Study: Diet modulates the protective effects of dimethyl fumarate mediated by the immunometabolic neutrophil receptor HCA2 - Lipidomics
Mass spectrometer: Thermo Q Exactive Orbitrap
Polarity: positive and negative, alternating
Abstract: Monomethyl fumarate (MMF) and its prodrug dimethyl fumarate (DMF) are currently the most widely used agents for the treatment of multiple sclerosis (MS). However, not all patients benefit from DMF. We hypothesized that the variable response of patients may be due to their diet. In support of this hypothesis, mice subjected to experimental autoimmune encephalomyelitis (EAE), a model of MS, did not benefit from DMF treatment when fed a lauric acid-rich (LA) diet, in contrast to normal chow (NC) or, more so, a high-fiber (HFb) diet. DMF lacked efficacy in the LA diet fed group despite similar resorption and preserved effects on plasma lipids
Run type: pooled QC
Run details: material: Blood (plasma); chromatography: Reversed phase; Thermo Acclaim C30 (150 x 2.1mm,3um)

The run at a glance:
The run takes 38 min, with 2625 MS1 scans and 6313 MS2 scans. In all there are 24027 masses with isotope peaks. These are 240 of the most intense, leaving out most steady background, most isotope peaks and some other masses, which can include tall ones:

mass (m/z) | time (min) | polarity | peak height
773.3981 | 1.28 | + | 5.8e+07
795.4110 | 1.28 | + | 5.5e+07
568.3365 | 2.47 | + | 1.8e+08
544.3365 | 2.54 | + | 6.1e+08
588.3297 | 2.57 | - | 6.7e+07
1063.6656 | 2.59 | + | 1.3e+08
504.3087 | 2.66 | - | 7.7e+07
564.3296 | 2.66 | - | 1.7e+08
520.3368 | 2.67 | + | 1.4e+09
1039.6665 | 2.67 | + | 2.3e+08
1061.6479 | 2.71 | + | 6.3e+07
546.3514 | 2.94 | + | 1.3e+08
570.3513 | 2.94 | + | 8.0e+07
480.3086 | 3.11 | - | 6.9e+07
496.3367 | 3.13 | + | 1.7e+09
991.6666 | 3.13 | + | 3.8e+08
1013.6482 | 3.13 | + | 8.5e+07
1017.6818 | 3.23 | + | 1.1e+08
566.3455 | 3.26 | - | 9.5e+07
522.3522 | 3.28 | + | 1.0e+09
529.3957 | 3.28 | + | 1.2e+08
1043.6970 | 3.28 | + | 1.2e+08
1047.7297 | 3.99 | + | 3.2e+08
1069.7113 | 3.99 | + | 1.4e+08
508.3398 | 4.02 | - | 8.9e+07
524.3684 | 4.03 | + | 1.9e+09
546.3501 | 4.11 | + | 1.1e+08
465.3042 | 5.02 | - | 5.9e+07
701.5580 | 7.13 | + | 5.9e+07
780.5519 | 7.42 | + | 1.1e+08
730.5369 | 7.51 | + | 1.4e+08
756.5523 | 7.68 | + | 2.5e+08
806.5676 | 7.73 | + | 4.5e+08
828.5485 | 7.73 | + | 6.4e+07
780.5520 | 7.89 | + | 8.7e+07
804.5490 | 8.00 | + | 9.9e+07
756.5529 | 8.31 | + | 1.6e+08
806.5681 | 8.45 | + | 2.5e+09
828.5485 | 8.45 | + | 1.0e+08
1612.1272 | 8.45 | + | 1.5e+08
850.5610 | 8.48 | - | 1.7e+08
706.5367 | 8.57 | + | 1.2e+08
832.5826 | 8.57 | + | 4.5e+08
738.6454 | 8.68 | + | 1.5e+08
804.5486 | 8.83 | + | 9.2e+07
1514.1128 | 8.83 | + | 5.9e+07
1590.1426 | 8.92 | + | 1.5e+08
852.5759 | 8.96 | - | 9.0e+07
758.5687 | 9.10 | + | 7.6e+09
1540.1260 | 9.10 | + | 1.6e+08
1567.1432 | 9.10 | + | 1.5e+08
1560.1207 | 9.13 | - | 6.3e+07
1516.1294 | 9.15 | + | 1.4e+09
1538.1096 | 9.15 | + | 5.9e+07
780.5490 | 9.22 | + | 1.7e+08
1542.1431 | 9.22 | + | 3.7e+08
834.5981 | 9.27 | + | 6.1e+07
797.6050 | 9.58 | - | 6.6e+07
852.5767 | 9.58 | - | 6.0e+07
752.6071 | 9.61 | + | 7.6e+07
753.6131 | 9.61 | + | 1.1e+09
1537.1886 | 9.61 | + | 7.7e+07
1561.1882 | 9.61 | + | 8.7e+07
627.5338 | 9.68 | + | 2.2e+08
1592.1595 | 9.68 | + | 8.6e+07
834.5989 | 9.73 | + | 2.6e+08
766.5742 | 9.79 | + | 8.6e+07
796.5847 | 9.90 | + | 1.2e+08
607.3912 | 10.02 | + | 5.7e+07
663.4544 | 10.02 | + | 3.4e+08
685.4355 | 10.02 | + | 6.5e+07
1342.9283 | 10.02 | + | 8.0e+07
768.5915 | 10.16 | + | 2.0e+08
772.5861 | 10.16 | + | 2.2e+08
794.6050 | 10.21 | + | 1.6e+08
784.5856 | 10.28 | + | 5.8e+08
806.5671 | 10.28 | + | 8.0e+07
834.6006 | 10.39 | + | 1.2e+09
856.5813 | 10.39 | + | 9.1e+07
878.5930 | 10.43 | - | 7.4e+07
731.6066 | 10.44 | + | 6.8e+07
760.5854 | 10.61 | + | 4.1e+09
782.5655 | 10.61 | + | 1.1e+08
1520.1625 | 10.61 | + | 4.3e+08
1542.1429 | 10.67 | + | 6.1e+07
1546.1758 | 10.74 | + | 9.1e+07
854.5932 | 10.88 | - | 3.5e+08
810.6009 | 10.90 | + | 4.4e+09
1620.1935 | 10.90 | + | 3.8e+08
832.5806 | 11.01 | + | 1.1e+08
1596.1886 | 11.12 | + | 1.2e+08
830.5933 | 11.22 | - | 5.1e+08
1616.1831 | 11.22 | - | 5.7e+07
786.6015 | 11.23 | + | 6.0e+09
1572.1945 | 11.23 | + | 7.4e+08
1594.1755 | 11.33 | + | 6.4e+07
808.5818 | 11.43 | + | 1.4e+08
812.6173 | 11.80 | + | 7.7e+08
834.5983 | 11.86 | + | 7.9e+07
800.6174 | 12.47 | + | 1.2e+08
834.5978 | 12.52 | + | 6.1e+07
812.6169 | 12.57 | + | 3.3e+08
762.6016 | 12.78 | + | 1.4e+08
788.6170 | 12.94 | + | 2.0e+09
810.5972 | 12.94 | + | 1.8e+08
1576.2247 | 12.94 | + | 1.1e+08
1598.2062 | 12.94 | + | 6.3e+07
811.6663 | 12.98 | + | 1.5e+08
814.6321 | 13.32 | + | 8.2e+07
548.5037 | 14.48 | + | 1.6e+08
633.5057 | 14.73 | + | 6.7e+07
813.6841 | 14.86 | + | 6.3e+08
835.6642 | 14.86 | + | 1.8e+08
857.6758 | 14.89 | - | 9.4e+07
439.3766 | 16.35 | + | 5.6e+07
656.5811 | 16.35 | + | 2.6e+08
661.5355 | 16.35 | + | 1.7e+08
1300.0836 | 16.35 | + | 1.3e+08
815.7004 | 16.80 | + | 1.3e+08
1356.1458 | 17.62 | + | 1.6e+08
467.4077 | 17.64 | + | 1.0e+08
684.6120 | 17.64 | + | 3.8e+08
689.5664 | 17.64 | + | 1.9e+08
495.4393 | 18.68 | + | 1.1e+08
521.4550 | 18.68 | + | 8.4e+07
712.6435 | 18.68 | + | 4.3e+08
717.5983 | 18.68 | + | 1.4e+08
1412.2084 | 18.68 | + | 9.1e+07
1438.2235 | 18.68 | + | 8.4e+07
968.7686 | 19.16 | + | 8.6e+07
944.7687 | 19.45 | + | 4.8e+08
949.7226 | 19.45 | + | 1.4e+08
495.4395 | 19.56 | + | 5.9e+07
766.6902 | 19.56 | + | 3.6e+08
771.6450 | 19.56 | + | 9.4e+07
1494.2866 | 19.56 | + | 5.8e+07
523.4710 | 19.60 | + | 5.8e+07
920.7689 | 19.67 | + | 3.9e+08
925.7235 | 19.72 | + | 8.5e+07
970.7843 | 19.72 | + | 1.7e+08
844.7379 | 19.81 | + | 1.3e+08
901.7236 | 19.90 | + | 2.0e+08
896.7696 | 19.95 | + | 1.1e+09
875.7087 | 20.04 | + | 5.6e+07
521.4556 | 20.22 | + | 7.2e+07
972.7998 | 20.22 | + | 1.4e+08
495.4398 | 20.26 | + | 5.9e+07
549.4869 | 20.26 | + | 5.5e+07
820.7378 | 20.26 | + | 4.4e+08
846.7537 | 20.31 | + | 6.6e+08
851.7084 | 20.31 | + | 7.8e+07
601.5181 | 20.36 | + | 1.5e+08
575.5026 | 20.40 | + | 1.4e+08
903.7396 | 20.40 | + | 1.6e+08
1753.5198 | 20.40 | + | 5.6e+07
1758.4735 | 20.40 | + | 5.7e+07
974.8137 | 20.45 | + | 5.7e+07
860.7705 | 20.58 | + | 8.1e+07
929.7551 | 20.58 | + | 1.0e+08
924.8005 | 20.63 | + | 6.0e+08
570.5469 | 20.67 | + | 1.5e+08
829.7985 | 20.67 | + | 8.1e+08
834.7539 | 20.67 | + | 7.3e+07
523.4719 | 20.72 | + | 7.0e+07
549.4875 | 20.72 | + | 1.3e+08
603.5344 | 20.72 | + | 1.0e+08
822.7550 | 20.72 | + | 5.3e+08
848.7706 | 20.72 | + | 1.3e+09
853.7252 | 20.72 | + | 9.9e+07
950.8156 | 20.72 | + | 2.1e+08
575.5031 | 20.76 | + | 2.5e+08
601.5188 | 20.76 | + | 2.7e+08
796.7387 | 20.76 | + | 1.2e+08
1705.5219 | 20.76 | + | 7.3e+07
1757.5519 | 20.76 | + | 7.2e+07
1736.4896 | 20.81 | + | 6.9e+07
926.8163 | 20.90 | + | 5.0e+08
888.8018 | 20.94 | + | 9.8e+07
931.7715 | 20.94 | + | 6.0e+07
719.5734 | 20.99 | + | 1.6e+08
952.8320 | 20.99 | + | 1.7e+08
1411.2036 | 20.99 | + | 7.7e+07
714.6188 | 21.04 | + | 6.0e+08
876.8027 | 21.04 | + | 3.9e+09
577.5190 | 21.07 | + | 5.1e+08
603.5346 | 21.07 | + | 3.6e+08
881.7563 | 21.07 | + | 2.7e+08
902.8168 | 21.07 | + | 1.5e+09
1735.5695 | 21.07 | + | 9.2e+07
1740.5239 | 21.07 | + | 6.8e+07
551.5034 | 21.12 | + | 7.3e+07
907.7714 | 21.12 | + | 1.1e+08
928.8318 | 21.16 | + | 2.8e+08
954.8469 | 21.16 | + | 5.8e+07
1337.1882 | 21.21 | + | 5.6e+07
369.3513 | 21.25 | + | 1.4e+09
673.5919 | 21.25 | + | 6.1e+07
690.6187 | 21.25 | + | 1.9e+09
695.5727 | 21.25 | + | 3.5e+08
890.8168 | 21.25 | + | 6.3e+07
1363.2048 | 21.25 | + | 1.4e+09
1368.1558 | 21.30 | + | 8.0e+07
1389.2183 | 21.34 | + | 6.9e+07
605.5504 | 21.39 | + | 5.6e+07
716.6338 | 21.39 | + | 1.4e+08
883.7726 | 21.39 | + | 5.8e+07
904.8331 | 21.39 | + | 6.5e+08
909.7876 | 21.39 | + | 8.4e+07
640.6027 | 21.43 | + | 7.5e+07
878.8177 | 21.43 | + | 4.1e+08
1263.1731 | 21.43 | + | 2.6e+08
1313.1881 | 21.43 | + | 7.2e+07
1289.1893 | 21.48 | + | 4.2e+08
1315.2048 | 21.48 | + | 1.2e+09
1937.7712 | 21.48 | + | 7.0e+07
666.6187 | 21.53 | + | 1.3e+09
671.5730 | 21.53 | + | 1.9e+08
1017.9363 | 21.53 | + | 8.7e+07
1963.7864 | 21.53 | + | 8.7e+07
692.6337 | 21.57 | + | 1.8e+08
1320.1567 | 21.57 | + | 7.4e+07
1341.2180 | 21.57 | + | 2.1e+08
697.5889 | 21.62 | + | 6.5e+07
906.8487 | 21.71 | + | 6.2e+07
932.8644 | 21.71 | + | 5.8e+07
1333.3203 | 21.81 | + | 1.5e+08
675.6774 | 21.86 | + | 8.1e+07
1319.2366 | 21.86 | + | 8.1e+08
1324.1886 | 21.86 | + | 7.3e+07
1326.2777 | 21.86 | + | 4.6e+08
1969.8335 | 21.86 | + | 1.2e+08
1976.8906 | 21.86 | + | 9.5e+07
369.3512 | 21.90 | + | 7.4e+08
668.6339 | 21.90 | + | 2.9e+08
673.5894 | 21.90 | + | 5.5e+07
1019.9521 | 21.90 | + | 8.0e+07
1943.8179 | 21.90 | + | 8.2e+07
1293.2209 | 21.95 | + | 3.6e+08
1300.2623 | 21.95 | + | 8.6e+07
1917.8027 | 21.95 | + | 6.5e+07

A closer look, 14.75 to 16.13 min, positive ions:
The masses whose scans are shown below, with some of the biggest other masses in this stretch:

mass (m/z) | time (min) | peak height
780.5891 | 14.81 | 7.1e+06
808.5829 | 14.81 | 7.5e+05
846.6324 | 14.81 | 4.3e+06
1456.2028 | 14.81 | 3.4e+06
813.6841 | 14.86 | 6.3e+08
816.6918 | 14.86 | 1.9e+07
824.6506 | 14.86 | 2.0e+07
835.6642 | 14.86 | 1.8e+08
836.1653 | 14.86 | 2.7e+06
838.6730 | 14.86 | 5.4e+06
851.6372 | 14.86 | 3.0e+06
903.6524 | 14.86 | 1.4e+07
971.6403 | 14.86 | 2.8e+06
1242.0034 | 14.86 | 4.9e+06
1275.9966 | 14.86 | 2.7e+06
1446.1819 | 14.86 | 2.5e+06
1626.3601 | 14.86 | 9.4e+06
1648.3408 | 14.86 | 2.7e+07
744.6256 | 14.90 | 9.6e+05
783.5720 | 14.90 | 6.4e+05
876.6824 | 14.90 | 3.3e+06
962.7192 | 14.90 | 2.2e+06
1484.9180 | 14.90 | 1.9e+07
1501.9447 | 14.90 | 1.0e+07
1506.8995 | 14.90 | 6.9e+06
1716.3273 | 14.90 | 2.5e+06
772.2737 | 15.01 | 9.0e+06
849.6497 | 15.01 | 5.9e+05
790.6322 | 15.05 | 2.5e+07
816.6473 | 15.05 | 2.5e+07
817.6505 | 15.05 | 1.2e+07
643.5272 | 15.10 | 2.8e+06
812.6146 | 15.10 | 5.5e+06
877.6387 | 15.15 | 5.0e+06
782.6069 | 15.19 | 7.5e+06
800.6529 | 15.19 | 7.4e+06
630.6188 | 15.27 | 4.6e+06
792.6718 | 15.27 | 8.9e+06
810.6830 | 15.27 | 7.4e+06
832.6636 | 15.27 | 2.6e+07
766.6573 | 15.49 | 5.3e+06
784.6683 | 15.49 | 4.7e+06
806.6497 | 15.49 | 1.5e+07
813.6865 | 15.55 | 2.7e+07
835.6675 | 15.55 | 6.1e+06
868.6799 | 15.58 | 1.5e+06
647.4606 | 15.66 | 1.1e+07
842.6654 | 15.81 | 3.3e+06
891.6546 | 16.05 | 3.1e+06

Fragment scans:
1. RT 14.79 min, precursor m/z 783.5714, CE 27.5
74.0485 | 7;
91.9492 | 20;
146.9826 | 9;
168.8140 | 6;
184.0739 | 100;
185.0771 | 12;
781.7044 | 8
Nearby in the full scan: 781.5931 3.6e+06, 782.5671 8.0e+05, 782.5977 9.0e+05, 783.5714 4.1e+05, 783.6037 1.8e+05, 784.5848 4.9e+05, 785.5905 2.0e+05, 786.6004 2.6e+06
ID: Probably PC 36:4, C44H80NO8P, as [M+H]+. The selected precursor is its M+1 isotope peak.

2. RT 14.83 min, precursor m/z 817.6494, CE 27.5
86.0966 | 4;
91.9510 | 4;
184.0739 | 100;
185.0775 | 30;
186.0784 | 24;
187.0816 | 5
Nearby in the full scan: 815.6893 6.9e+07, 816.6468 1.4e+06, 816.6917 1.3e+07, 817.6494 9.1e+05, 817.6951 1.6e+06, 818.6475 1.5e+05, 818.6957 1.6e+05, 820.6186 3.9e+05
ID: [M+H]+ of PC 38:1, C46H90NO8P. The selected precursor is its M+1 isotope peak. The spectrum may be mixed.

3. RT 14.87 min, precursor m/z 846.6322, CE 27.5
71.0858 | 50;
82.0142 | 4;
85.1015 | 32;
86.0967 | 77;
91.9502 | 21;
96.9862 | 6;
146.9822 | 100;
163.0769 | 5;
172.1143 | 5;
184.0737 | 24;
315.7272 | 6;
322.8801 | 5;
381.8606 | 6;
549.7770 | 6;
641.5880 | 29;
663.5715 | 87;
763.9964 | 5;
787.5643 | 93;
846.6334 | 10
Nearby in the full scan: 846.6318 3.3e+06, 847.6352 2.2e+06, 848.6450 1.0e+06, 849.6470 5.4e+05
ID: Probably PC O-40:4, C48H90NO7P, as [M+Na]+. This ion alone may not settle the call.
Peak assignments:
  846.6334 C48H90NNaO7P+ (precursor)
  787.5643 C45H81NaO7P+ (loss of C3H9N)
  163.0769 C10H11O2+
  146.9822 C2H5NaO4P+
  86.0967 C5H12N+
  85.1015 C6H13+
  71.0858 C5H11+

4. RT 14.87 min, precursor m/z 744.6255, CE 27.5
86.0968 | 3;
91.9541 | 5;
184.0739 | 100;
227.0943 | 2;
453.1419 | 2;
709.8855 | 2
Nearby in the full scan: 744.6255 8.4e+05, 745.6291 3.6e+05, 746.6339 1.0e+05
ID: Tentatively the lipid PC O-35:0 (C43H88NO7P, [M+H-H2O]+).
Peak assignments:
  184.0739 C5H15NO4P+

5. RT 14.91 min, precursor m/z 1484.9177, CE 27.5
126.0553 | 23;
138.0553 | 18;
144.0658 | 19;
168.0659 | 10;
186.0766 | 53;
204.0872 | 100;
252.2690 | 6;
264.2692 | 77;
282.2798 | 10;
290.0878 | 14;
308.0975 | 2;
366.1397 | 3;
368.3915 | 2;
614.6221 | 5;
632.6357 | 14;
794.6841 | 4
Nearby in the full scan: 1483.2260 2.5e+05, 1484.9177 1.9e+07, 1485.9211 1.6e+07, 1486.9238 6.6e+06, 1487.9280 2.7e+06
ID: Tentatively CCCCCCCCCCCCCC=CC(O)C(COC1OC(CO)C(OC2OC(CO)C(OC3OC(CO)C(O)C(O)C3NC(C)=O)C(OC3(C(=O)O)CC(O)C(NC(=O)CO)C(C(O)C(O)CO)O3)C2O)C(O)C1O)NC(=O)CCCCCCCCCCCCCCCCCCCCCCC or a related isomer (C73H133N3O27, [M+H]+). Likely class: Sphingolipids.
Peak assignments:
  290.0878 C11H16NO8+
  282.2798 C18H36NO+
  264.2692 C18H34N+
  252.2690 C17H34N+
  204.0872 C8H14NO5+
  186.0766 C8H12NO4+
  168.0659 C8H10NO3+
  144.0658 C6H10NO3+
  138.0553 C7H8NO2+
  126.0553 C6H8NO2+

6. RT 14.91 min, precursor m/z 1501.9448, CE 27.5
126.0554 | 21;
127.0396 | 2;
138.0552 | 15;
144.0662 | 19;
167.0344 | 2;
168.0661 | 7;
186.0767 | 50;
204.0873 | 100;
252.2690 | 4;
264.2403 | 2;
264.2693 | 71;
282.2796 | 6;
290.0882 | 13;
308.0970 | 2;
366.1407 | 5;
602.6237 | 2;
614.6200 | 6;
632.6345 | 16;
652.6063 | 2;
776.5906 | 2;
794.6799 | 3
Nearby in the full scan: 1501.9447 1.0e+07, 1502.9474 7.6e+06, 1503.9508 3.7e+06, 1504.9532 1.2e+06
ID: Comes out with scan 5, and together they fit one molecule, C73H133N3O27, as [M+H]+ there and [M+NH4]+ here. So this ion is probably C73H137N4O27+.
Peak assignments:
  366.1407 C14H24NO10+
  290.0882 C11H16NO8+
  282.2796 C18H36NO+
  264.2693 C18H34N+
  204.0873 C8H14NO5+
  186.0767 C8H12NO4+
  168.0661 C8H10NO3+
  144.0662 C6H10NO3+
  138.0552 C7H8NO2+
  126.0554 C6H8NO2+

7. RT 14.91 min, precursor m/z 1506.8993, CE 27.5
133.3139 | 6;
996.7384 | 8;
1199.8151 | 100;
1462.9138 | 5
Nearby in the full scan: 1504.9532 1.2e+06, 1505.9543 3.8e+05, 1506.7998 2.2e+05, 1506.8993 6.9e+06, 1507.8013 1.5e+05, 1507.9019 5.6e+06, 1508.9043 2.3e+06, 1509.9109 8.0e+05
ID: Elutes with scan 5, and the two masses fit one molecule, C73H133N3O27, as [M+H]+ there and [M+Na]+ here. Tentatively CCCCCCCCCCCCCC=CC(O)C(COC1OC(CO)C(OC2OC(CO)C(OC3OC(CO)C(O)C(O)C3NC(C)=O)C(OC3(C(=O)O)CC(O)C(NC(=O)CO)C(C(O)C(O)CO)O3)C2O)C(O)C1O)NC(=O)CCCCCCCCCCCCCCCCCCCCCCC or a related isomer (C73H133N3O27, [M+Na]+).
Peak assignments:
  1462.9138 C72H133N3NaO25+ (loss of CO2)
Possible structures for C73H133N3O27 [M+Na]+ (probability):
  0.21 CCCCCCCCCCCCCC=CC(O)C(COC1OC(CO)C(OC2OC(CO)C(OC3OC(CO)C(O)C(O)C3NC(C)=O)C(OC3(C(=O)O)CC(O)C(NC(=O)CO)C(C(O)C(O)CO)O3)C2O)C(O)C1O)NC(=O)CCCCCCCCCCCCCCCCCCCCCCC
  0.79 not listed

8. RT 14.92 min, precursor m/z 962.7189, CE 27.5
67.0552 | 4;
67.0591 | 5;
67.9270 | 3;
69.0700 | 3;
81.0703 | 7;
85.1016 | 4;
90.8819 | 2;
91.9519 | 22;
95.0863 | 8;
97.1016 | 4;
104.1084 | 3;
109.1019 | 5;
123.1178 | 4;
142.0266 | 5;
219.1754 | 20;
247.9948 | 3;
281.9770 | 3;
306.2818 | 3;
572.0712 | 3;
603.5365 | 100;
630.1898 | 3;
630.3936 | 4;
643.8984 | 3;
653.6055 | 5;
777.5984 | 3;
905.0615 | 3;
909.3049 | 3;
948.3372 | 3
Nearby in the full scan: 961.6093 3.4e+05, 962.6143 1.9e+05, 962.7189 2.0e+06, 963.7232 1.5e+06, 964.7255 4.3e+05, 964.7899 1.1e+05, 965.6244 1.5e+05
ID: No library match. Formula: undetermined. Low-mass fragments fit 109.1019 C8H13+, 95.0863 C7H11+, 81.0703 C6H9+.

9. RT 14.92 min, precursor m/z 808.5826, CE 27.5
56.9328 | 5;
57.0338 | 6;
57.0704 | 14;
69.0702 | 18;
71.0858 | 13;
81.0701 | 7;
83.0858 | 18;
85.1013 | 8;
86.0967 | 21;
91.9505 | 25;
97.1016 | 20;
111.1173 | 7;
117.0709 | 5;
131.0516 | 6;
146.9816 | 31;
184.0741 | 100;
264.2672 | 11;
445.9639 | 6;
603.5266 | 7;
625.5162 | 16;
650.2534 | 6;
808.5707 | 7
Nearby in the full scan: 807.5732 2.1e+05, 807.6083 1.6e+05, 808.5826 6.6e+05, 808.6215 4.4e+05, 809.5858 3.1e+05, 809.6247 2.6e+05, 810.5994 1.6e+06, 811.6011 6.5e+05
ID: Best ion formula, uncertain: C46H83NO8P+. Likely class: Glycerophospholipids.
Peak assignments:
  184.0741 C5H15NO4P+
  117.0709 C9H9+
  111.1173 C8H15+
  97.1016 C7H13+
  86.0967 C5H12N+
  85.1013 C6H13+
  83.0858 C6H11+
  81.0701 C6H9+
  71.0858 C5H11+
  69.0702 C5H9+
  57.0704 C4H9+
  57.0338 C3H5O+

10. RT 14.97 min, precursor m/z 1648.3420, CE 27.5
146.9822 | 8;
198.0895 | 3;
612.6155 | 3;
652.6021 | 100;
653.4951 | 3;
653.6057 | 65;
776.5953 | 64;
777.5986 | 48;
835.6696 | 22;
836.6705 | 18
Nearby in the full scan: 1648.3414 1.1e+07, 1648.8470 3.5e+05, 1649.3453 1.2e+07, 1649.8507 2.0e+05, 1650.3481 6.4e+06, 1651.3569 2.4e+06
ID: The ion is C94H186N4NaO12P2+. This ion alone may not settle the call. Much of the strong signal is not assigned to this ion.

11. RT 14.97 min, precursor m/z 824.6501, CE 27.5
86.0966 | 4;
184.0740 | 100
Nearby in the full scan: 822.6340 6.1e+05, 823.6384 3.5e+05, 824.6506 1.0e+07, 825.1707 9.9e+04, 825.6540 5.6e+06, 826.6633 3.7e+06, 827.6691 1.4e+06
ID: Appears at about the same time as scan 3, and together they fit one molecule, C48H90NO7P, as [M+Na]+ there and [M+H]+ here. [M+H]+ of PC O-40:4, C48H90NO7P.
Peak assignments:
  184.0740 C5H15NO4P+
  86.0966 C5H12N+

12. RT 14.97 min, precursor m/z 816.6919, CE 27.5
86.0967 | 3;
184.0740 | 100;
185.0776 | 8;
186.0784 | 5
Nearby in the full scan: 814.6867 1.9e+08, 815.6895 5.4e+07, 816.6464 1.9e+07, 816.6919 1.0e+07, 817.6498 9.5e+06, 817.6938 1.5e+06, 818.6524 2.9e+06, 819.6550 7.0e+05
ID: Best ion formula, uncertain: C46H95N3O6P+. This ion alone may not settle the call. The spectrum may be mixed.
Peak assignments:
  184.0740 C5H15NO4P+

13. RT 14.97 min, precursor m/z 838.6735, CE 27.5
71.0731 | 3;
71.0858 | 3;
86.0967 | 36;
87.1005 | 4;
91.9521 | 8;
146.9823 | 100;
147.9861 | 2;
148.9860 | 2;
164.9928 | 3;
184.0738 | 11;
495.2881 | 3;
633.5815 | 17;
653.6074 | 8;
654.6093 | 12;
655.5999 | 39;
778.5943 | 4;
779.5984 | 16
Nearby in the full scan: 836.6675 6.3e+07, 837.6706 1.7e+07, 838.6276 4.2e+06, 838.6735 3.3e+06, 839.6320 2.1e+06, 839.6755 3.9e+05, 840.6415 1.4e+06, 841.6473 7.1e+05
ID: Best ion formula, uncertain: C46H94N3NaO6P+. This ion alone may not settle the call. The spectrum may be mixed.
Peak assignments:
  146.9823 C2H5NaO4P+
  86.0967 C5H12N+

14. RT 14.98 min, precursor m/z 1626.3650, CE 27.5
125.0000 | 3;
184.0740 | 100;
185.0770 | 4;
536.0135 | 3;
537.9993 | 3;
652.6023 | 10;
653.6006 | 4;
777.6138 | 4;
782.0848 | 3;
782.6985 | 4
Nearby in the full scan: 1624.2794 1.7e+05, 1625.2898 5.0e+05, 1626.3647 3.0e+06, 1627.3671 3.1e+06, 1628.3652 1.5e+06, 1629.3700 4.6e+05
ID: Probably SM 42:2;O2, C47H93N2O6P, as [2M+H]+. This ion alone may not settle the call.
Peak assignments:
  184.0740 C5H15NO4P+

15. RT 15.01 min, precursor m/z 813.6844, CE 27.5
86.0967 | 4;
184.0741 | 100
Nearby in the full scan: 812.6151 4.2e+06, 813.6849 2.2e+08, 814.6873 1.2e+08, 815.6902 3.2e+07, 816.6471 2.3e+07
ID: Comes out with scan 14, and together they fit one molecule, C47H93N2O6P, as [2M+H]+ there and [M+H]+ here. [M+H]+ of SM 42:2;O2, C47H93N2O6P.
Peak assignments:
  184.0741 C5H15NO4P+

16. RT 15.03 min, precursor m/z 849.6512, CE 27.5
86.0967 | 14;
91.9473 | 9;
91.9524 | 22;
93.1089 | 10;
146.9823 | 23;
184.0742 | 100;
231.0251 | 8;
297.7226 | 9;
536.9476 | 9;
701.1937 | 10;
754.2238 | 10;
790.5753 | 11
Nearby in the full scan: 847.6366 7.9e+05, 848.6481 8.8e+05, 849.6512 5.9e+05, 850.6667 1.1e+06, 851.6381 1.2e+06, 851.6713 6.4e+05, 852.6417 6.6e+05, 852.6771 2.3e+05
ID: Tentatively the lipid PC O-42:6 (C50H90NO7P, [M+H]+). The selected precursor is its M+1 isotope peak.

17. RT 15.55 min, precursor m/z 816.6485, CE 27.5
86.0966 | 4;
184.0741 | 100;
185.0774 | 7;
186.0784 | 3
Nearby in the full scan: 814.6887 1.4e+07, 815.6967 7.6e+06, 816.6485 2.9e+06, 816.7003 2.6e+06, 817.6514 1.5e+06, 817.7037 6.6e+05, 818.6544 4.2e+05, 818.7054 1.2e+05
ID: phosphatidylcholine; PC 38:1; C46H90NO8P; [M+H]+.
Peak assignments:
  184.0741 C5H15NO4P+

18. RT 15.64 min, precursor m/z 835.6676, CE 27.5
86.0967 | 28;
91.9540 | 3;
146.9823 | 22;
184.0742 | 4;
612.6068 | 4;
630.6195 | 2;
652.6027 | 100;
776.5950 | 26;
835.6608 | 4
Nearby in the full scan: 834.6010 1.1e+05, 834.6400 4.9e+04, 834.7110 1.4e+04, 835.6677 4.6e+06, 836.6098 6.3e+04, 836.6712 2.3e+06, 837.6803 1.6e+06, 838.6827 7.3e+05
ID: [M+Na]+ of SM 42:2;O2, C47H93N2O6P.
Peak assignments:
  835.6608 C47H93N2NaO6P+ (precursor)
  776.5950 C44H84NNaO6P+ (loss of C3H9N)
  146.9823 C2H5NaO4P+
  86.0967 C5H12N+

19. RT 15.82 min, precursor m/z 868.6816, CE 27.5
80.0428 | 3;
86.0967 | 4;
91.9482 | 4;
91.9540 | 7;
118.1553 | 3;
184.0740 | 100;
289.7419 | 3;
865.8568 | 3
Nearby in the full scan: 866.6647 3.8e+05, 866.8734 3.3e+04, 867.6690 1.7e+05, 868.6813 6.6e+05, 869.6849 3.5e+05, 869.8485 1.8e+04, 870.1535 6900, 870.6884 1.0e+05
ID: Fragments are those of a phosphatidylcholine. Mass fits PC 42:3, C50H94NO8P, as [M+H]+.
Peak assignments:
  184.0740 C5H15NO4P+
  86.0967 C5H12N+

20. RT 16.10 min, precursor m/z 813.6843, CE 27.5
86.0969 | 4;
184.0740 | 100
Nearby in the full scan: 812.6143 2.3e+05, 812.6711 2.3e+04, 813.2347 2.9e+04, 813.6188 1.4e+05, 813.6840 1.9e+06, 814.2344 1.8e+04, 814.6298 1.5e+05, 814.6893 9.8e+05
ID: This mass peaks at the same time as that of scan 18, and together they fit one molecule, C47H93N2O6P, as [M+Na]+ there and [M+H]+ here. sphingomyelin; SM 42:2;O2; C47H93N2O6P; [M+H]+.
Peak assignments:
  184.0740 C5H15NO4P+
  86.0969 C5H12N+

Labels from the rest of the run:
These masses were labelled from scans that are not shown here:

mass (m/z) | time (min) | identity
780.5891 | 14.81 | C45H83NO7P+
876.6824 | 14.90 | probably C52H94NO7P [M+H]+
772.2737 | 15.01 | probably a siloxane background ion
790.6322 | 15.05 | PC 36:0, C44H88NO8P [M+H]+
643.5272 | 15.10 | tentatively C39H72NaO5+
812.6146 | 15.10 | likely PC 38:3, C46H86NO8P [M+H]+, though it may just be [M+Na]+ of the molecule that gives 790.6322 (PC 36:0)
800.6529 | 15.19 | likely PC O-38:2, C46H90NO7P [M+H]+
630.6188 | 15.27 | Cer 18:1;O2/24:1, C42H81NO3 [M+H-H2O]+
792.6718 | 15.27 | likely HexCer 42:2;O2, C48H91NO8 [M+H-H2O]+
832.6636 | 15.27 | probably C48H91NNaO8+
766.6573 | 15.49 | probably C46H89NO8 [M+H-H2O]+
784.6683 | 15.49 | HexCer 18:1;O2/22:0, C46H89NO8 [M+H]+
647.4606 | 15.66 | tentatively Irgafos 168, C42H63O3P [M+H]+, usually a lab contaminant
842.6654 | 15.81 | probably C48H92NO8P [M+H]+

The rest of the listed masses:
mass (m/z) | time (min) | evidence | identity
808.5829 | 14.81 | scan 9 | tentatively C46H83NO8P+
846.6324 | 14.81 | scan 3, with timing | probably [M+Na]+ of the molecule that gives 824.6506 (PC O-40:4)
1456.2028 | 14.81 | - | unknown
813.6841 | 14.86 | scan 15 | SM 42:2;O2, C47H93N2O6P [M+H]+
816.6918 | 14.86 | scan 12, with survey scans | probably an isotope peak of 813.6841, and not the ion that its scan alone suggests
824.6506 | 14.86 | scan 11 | PC O-40:4, C48H90NO7P [M+H]+
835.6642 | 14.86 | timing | probably [M+Na]+ of the molecule that gives 813.6841 (SM 42:2;O2)
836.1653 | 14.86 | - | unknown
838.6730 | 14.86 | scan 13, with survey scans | probably an isotope peak of 835.6642, and not the ion that its scan alone suggests
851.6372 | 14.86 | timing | probably [M+K]+ of the molecule that gives 813.6841 (SM 42:2;O2)
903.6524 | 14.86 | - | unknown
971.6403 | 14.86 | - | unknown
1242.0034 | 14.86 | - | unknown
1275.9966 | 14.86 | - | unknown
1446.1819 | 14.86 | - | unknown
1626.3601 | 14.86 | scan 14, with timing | probably [2M+H]+ of the molecule that gives 813.6841 (SM 42:2;O2)
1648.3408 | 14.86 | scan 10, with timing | probably [2M+Na]+ of the molecule that gives 813.6841 (SM 42:2;O2)
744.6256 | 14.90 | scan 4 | tentatively PC O-35:0, C43H88NO7P [M+H-H2O]+
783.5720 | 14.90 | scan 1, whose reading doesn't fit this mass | unknown
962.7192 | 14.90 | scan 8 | unknown
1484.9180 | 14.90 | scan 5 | tentatively CCCCCCCCCCCCCC=CC(O)C(COC1OC(CO)C(OC2OC(CO)C(OC3OC(CO)C(O)C(O)C3NC(C)=O)C(OC3(C(=O)O)CC(O)C(NC(=O)CO)C(C(O)C(O)CO)O3)C2O)C(O)C1O)NC(=O)CCCCCCCCCCCCCCCCCCCCCCC or an isomer, C73H133N3O27 [M+H]+
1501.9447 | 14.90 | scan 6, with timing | probably [M+NH4]+ of the molecule that gives 1484.9180 (C73H133N3O27)
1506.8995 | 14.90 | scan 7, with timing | probably [M+Na]+ of the molecule that gives 1484.9180 (C73H133N3O27)
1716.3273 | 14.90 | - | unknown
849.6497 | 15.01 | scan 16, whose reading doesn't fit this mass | unknown
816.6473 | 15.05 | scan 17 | PC 38:1, C46H90NO8P [M+H]+
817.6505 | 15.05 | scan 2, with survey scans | probably an isotope peak of 816.6473
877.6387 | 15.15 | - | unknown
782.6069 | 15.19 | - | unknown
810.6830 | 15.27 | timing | probably [M+H]+ of the molecule that gives 792.6718 (likely HexCer 42:2;O2)
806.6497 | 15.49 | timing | probably [M+Na]+ of the molecule that gives 784.6683 (HexCer 18:1;O2/22:0)
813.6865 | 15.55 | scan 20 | SM 42:2;O2, C47H93N2O6P [M+H]+
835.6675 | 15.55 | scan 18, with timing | probably [M+Na]+ of the molecule that gives 813.6865 (SM 42:2;O2)
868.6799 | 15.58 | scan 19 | PC 42:3, C50H94NO8P [M+H]+
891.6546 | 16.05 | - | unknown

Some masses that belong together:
- At 14.86 min, 5 masses probably come from one molecule, SM 42:2;O2 (C47H93N2O6P): 813.6841 [M+H]+, 835.6642 [M+Na]+, 851.6372 [M+K]+, 1626.3601 [2M+H]+ and 1648.3408 [2M+Na]+.
- At 14.86 min, 2 masses probably come from one molecule, PC O-40:4 (C48H90NO7P): 824.6506 [M+H]+ and 846.6324 [M+Na]+.
- At 14.90 min, 3 masses probably come from one molecule, tentatively CCCCCCCCCCCCCC=CC(O)C(COC1OC(CO)C(OC2OC(CO)C(OC3OC(CO)C(O)C(O)C3NC(C)=O)C(OC3(C(=O)O)CC(O)C(NC(=O)CO)C(C(O)C(O)CO)O3)C2O)C(O)C1O)NC(=O)CCCCCCCCCCCCCCCCCCCCCCC or an isomer (C73H133N3O27): 1484.9180 [M+H]+, 1506.8995 [M+Na]+ and 1501.9447 [M+NH4]+.
- At 15.27 min, 2 masses probably come from one molecule, likely HexCer 42:2;O2 (C48H91NO8): 792.6718 [M+H-H2O]+ and 810.6830 [M+H]+.
- At 15.49 min, 2 masses probably come from one molecule, HexCer 18:1;O2/22:0 (C46H89NO8): 784.6683 [M+H]+ and 806.6497 [M+Na]+.
- At 15.55 min, 2 masses probably come from one molecule, SM 42:2;O2 (C47H93N2O6P): 813.6865 [M+H]+ and 835.6675 [M+Na]+.